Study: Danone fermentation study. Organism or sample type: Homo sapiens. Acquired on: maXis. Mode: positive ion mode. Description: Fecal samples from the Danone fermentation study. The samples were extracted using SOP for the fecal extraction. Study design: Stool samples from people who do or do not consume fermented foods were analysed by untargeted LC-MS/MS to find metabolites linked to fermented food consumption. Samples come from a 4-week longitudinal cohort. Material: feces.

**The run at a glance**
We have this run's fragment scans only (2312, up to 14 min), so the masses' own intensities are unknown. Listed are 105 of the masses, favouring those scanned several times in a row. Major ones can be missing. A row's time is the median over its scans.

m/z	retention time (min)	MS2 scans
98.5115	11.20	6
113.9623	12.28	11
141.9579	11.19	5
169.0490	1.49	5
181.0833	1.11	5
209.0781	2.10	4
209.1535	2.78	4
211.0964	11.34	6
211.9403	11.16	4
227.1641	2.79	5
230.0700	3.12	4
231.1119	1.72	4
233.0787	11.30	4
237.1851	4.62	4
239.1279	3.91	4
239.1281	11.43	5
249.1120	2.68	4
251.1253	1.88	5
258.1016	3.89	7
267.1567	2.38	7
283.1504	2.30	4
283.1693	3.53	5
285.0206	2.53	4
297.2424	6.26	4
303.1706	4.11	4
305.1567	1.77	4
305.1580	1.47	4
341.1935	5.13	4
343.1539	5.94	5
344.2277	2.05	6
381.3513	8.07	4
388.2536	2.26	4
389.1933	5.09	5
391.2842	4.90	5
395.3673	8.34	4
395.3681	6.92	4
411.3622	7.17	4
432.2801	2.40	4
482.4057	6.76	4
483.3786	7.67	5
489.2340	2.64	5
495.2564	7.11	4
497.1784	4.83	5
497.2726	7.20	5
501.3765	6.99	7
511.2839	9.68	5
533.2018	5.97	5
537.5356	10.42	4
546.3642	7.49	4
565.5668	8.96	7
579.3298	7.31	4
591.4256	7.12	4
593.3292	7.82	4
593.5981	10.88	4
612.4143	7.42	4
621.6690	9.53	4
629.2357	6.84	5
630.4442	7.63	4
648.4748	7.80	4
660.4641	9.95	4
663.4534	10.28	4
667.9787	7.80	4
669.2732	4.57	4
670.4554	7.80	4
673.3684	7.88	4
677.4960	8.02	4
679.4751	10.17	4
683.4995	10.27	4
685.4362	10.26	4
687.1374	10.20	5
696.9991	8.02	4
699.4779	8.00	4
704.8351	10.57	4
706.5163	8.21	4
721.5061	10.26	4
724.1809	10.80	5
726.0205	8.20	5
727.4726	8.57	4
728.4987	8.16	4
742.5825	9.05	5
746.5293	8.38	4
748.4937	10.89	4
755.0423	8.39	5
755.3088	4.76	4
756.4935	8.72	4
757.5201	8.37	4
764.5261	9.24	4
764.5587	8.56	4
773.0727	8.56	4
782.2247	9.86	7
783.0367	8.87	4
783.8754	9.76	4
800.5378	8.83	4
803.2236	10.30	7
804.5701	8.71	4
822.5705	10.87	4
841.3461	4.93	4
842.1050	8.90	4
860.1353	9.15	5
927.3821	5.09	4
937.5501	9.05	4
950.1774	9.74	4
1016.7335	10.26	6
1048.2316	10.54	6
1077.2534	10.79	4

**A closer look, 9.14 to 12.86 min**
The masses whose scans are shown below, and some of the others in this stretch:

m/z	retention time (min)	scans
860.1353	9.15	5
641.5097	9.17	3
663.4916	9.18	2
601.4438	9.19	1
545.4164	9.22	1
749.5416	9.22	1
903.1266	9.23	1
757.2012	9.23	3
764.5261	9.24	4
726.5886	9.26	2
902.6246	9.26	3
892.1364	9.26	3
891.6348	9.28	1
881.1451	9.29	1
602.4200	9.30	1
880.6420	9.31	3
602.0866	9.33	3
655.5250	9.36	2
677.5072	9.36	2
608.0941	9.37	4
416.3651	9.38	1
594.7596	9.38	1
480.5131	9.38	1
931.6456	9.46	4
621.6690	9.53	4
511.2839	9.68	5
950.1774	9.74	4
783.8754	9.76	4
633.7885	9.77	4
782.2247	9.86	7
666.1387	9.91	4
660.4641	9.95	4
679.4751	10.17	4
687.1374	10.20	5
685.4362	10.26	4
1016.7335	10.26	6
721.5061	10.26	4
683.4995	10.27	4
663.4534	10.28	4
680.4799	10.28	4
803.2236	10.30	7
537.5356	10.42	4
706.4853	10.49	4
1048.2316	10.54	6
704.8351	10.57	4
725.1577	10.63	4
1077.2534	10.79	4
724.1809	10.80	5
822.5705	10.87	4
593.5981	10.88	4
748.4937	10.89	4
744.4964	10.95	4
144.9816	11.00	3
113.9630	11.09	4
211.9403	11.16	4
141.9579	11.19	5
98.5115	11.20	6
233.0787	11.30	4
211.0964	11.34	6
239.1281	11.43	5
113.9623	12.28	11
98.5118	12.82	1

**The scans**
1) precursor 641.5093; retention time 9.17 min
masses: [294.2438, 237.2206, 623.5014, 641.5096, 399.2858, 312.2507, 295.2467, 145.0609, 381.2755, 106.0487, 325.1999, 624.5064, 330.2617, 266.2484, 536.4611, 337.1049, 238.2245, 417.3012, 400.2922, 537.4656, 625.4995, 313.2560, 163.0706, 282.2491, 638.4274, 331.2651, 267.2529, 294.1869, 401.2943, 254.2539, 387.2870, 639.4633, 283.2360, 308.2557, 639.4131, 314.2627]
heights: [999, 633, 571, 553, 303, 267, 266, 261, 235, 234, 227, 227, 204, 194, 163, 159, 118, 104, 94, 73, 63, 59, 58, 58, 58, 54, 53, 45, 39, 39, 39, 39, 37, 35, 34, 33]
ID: Ion C36H69N2O7+, likely [M+H]+ of C36H68N2O7; structure open. (p = 0.99). Class: Carboxylic acids and derivatives.
Peak formulas, by exact mass: m/z 145.0609 C5H9N2O3+ | m/z 163.0706 C5H11N2O4+ | m/z 237.2206 C16H29O+ | m/z 266.2484 C17H32NO+ | m/z 294.2438 C18H32NO2+ | m/z 325.1999 C18H29O5+ | m/z 330.2617 C18H36NO4+ | m/z 381.2755 C21H37N2O4+ | m/z 399.2858 C21H39N2O5+ | m/z 623.5014 C36H67N2O6+ (H2O lost) | m/z 641.5096 C36H69N2O7+ precursor
Possible structures for C36H68N2O7 [M+H]+ (probability): 0.14 Topostin D (D640), CCCCCCCCCCCCCC(CC(=O)NCC(=O)NC(CO)C(=O)O)OC(=O)CCCCCCCCCCCC(C)C | 0.14 CC(C)CCCCCCCCCCCC(=O)OC(CCCCCCCCCCC(C)C)CC(=O)NCC(=O)NC(CO)C(=O)O | 0.04 NAGlySer 15:0/16:0, CCCCCCCCCCCCCCC(=O)OC(CCCCCCCC)CCCCCCC(=O)NCC(=O)NC(CO)C(=O)O | 0.68 something else

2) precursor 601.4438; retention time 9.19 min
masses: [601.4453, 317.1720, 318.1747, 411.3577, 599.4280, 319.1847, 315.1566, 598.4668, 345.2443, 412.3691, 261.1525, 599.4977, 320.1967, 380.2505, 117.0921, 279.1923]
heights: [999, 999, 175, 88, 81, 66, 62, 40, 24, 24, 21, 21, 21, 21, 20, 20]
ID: Best ion formula, uncertain: C37H61O6+. This scan alone may not settle the call.

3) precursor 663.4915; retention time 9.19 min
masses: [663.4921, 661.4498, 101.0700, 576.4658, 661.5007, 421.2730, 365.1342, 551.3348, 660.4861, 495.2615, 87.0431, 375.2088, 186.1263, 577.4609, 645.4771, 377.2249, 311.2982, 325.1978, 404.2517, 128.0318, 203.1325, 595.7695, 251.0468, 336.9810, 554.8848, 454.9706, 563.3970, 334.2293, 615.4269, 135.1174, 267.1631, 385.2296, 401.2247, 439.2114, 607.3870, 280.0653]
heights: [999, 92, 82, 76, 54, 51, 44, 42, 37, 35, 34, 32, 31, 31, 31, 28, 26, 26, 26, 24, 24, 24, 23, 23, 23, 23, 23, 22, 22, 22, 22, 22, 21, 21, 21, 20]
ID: Elutes with scan 1, and the two masses fit one molecule, C36H68N2O7, as [M+H]+ there and [M+Na]+ here. The ion is then C36H68N2NaO7+.

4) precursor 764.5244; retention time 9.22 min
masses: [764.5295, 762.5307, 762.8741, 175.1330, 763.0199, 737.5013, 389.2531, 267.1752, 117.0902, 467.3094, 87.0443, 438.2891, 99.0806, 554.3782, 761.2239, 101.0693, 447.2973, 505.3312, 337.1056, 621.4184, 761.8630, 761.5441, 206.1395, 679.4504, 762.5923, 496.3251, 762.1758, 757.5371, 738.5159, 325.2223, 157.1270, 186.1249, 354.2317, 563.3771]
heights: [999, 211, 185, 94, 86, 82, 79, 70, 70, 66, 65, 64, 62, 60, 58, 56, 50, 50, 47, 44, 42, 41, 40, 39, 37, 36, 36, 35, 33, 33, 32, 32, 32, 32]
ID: Small ions: 99.0806 C6H11O+, 87.0443 C4H7O2+.

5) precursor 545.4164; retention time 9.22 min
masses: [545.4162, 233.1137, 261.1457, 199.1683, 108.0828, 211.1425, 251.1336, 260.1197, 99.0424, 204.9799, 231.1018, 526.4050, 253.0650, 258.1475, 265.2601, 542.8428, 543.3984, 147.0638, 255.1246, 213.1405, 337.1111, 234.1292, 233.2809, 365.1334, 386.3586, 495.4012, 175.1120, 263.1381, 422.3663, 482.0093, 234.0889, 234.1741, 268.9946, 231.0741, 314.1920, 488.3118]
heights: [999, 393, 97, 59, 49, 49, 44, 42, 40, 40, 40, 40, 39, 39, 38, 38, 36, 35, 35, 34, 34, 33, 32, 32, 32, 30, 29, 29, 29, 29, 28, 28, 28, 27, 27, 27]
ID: Best ion formula, uncertain: C34H57O5+. This scan alone may not settle the call.

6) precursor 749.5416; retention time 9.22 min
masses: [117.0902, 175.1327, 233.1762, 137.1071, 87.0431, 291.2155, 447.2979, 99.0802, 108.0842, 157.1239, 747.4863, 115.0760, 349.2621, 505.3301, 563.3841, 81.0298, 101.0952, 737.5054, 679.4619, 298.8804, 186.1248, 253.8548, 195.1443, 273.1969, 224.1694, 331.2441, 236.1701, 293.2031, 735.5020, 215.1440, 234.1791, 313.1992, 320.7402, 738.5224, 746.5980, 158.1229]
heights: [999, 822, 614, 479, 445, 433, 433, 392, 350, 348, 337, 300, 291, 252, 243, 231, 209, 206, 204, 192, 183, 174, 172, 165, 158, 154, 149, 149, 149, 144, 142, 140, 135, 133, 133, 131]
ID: Small ions: 137.1071 C8H13N2+, 115.0760 C6H11O2+, 87.0431 C4H7O2+.

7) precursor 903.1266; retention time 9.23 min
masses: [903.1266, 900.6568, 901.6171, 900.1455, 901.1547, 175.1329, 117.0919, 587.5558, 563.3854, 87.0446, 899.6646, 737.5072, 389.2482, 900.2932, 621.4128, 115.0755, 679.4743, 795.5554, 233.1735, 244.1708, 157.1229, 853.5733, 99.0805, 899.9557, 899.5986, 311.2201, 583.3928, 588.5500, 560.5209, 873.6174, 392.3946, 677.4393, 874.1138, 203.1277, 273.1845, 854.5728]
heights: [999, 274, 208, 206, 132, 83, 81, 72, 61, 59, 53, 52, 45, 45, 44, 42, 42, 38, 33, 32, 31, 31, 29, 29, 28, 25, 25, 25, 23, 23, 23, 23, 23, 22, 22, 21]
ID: Small ions: 157.1229 C9H17O2+, 115.0755 C6H11O2+, 99.0805 C6H11O+, 87.0446 C4H7O2+.

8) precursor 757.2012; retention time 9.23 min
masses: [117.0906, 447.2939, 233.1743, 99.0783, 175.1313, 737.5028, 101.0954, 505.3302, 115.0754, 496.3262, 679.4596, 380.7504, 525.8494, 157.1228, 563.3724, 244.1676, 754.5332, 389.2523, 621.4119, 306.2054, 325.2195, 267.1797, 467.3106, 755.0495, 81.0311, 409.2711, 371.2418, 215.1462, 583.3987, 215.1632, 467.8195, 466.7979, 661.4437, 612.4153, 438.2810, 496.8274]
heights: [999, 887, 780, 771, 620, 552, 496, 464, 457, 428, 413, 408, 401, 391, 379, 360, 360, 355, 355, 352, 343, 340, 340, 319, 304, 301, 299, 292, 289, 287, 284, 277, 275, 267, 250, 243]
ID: Small ions: 157.1228 C9H17O2+, 115.0754 C6H11O2+.

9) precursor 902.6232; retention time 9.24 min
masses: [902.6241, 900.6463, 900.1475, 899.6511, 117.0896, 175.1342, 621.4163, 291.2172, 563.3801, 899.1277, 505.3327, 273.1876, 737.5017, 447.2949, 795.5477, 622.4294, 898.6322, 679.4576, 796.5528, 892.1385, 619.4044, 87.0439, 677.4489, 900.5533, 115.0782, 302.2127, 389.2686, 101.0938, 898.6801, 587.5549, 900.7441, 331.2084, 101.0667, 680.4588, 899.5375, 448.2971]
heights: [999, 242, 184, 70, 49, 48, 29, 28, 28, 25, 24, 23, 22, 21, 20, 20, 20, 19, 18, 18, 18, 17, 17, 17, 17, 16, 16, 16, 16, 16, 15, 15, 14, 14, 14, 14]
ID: Small ions: 87.0439 C4H7O2+.

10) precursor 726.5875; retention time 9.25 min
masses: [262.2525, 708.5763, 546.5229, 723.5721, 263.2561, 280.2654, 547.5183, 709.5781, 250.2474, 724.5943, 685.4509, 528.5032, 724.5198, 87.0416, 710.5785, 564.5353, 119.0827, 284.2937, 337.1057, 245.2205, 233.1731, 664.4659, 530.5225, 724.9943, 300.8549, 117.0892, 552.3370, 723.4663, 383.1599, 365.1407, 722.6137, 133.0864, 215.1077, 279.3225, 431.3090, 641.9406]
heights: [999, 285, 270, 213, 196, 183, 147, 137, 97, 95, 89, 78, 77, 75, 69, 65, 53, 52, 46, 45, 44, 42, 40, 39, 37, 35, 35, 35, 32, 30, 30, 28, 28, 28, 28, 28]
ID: Tentatively the lipid HexCer 36:2;O2 (C42H79NO8, [M+H]+). (p = 0.60).
Peak formulas, by exact mass: m/z 233.1731 C12H25O4+ | m/z 262.2525 C18H32N+ | m/z 284.2937 C18H38NO+ | m/z 546.5229 C36H68NO2+ (C6H12O6 lost) | m/z 564.5353 C36H70NO3+ (C6H10O5 lost) | m/z 708.5763 C42H78NO7+ (H2O lost)

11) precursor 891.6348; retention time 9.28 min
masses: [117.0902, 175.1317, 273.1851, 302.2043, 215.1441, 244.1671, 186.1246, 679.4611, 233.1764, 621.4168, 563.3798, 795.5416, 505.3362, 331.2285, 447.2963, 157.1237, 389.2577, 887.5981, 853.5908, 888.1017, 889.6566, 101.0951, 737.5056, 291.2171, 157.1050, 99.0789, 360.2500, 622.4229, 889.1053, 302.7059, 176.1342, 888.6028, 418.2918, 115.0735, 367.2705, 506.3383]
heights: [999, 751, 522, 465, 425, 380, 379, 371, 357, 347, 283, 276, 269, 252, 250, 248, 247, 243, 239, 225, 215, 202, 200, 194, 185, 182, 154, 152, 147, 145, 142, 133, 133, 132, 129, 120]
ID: Unknown.

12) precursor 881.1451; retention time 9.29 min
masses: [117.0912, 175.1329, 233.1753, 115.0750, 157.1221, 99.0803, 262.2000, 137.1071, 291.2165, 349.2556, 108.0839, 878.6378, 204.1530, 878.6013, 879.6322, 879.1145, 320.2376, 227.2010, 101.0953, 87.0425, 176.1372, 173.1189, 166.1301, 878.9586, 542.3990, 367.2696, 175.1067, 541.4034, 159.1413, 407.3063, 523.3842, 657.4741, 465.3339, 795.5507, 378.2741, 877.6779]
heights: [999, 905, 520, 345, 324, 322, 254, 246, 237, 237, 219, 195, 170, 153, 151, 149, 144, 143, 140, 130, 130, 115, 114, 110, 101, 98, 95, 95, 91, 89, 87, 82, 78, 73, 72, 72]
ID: Small ions: 137.1071 C8H13N2+, 117.0912 C6H13O2+.

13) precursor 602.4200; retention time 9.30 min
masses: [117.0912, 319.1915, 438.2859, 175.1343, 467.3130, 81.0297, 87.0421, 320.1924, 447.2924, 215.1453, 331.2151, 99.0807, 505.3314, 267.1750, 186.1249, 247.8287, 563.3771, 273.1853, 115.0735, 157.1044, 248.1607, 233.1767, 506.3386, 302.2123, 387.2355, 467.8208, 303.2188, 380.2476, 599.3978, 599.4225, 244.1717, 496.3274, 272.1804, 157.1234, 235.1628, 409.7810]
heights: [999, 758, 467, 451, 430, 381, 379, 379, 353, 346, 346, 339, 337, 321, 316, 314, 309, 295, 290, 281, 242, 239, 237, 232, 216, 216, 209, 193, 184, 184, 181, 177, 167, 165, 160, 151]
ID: Small ions: 117.0912 C6H13O2+, 99.0807 C6H11O+.

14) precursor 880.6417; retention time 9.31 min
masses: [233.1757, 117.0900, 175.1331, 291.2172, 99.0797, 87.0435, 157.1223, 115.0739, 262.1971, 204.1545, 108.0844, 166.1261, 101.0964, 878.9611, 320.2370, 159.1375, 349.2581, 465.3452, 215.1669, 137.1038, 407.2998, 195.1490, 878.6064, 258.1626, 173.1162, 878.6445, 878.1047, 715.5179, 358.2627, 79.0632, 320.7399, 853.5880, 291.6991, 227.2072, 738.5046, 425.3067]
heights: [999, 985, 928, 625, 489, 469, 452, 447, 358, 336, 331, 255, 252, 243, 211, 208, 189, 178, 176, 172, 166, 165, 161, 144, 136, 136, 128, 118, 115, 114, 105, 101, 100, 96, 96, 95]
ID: Small ions: 157.1223 C9H17O2+, 101.0964 C6H13O+, 87.0435 C4H7O2+.

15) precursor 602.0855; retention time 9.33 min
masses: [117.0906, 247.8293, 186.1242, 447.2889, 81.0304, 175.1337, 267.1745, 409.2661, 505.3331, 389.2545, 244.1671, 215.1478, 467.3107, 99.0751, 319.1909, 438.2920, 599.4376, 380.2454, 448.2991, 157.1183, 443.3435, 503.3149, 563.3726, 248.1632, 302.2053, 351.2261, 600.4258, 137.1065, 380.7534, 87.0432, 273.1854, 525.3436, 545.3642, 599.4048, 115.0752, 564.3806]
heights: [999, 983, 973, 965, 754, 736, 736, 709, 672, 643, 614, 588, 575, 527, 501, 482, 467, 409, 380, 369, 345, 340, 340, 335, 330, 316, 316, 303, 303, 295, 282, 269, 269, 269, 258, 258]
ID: Small ions: 137.1065 C8H13N2+, 87.0432 C4H7O2+.

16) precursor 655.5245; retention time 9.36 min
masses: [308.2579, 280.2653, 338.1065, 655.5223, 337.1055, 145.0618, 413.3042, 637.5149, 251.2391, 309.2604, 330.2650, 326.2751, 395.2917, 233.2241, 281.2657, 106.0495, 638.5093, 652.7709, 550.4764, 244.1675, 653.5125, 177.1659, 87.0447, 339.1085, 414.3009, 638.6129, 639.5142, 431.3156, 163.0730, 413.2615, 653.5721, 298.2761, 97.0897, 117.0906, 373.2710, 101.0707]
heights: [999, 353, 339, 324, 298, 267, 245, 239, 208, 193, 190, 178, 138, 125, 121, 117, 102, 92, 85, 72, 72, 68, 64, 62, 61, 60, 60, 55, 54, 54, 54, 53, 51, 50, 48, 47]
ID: The ion is C37H71N2O7+. This scan alone may not settle the call.

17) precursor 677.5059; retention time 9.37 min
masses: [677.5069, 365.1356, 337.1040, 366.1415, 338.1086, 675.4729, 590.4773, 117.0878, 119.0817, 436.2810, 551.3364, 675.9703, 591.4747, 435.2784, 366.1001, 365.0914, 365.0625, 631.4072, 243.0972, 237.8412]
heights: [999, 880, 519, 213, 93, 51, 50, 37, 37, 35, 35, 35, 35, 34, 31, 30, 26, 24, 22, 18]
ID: Best ion formula, uncertain: C37H70N2NaO7+.

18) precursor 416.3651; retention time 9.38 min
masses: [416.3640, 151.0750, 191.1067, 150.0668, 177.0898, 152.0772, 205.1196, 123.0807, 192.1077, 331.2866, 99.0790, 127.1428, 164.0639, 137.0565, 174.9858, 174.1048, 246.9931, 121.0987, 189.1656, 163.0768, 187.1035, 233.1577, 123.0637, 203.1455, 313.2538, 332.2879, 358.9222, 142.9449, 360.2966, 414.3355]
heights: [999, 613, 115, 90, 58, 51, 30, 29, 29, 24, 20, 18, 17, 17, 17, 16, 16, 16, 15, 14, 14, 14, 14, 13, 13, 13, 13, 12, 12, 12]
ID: Tentative formulas, best first: C24H51NO2P+ 0.17.

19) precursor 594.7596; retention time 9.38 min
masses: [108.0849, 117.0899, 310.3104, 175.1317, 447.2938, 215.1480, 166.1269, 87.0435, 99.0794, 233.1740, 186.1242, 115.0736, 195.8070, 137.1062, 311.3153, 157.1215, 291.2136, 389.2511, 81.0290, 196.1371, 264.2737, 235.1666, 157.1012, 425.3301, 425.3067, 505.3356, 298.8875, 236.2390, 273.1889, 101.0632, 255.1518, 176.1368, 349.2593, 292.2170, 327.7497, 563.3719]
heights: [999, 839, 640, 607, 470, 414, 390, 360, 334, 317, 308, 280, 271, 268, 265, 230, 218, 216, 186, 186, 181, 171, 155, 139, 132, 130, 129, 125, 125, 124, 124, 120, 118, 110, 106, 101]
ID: Small ions: 157.1012 C12H13+, 137.1062 C8H13N2+, 87.0435 C4H7O2+.

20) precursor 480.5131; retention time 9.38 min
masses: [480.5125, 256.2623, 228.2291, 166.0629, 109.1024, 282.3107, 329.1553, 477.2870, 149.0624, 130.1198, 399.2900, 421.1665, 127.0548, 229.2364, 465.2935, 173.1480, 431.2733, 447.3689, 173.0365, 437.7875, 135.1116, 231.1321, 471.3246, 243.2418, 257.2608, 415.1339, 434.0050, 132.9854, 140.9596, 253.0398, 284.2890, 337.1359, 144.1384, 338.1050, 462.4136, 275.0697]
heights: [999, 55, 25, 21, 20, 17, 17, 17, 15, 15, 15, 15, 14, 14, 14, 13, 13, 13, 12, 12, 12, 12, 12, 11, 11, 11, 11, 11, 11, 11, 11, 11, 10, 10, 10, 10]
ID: Best ion formula, uncertain: C32H66NO+.

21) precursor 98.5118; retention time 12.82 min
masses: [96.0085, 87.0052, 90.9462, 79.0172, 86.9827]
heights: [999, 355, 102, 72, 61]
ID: Unassigned.

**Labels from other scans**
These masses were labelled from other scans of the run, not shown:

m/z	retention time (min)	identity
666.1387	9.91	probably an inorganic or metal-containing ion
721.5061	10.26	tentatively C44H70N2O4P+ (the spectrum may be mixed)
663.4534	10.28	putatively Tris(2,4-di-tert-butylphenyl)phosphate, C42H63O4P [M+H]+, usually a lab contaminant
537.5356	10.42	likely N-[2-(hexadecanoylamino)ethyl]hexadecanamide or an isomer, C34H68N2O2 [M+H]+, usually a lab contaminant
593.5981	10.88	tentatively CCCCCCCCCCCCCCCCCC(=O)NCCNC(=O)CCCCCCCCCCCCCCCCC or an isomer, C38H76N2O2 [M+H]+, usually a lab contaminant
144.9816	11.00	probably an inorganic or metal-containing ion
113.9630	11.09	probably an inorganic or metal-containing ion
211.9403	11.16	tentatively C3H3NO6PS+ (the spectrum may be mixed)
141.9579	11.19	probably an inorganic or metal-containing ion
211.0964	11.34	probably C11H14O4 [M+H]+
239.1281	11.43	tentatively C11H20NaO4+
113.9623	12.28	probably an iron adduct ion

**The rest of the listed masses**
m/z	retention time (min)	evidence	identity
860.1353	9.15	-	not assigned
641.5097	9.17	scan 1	probably C36H68N2O7 [M+H]+
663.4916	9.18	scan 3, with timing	probably [M+Na]+ of the molecule that gives 641.5097 (C36H68N2O7)
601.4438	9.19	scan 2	tentatively C37H61O6+
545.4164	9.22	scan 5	tentatively C34H57O5+
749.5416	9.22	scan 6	not assigned
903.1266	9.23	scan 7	not assigned
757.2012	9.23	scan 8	not assigned
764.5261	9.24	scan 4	not assigned
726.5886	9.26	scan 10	tentatively HexCer 36:2;O2, C42H79NO8 [M+H]+
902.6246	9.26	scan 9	not assigned
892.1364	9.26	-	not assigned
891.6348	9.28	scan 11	not assigned
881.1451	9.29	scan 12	not assigned
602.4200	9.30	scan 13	not assigned
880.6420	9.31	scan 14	not assigned
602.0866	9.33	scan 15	not assigned
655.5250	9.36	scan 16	probably C37H71N2O7+
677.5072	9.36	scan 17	tentatively C37H70N2NaO7+
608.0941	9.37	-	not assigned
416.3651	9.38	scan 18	not assigned
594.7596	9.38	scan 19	not assigned
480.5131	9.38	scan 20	tentatively C32H66NO+
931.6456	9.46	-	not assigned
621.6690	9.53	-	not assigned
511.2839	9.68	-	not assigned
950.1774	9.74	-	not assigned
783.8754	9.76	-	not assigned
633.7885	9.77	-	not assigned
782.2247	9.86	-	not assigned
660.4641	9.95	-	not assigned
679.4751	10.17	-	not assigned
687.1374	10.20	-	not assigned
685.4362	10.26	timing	probably [M+Na]+ of the molecule that gives 663.4534 (putatively Tris(2,4-di-tert-butylphenyl)phosphate), usually a lab contaminant
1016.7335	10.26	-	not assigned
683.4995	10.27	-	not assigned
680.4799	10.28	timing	probably [M+NH4]+ of the molecule that gives 663.4534 (putatively Tris(2,4-di-tert-butylphenyl)phosphate), usually a lab contaminant
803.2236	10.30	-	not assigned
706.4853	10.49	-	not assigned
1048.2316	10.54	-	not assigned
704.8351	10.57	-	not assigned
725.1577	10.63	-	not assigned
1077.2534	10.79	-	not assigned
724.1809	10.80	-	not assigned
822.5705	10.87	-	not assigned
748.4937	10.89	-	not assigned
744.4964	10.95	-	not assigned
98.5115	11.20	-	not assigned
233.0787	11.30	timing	probably [M+Na]+ of the molecule that gives 211.0964 (C11H14O4)
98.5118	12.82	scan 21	not assigned

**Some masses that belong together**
- At 9.17 min, 2 masses probably come from one molecule, C36H68N2O7: 641.5097 [M+H]+ and 663.4916 [M+Na]+.
- At 10.28 min, 3 masses probably come from one molecule, putatively Tris(2,4-di-tert-butylphenyl)phosphate (C42H63O4P), usually a lab contaminant: 663.4534 [M+H]+, 685.4362 [M+Na]+ and 680.4799 [M+NH4]+.
- At 11.34 min, 2 masses probably come from one molecule, C11H14O4: 211.0964 [M+H]+ and 233.0787 [M+Na]+.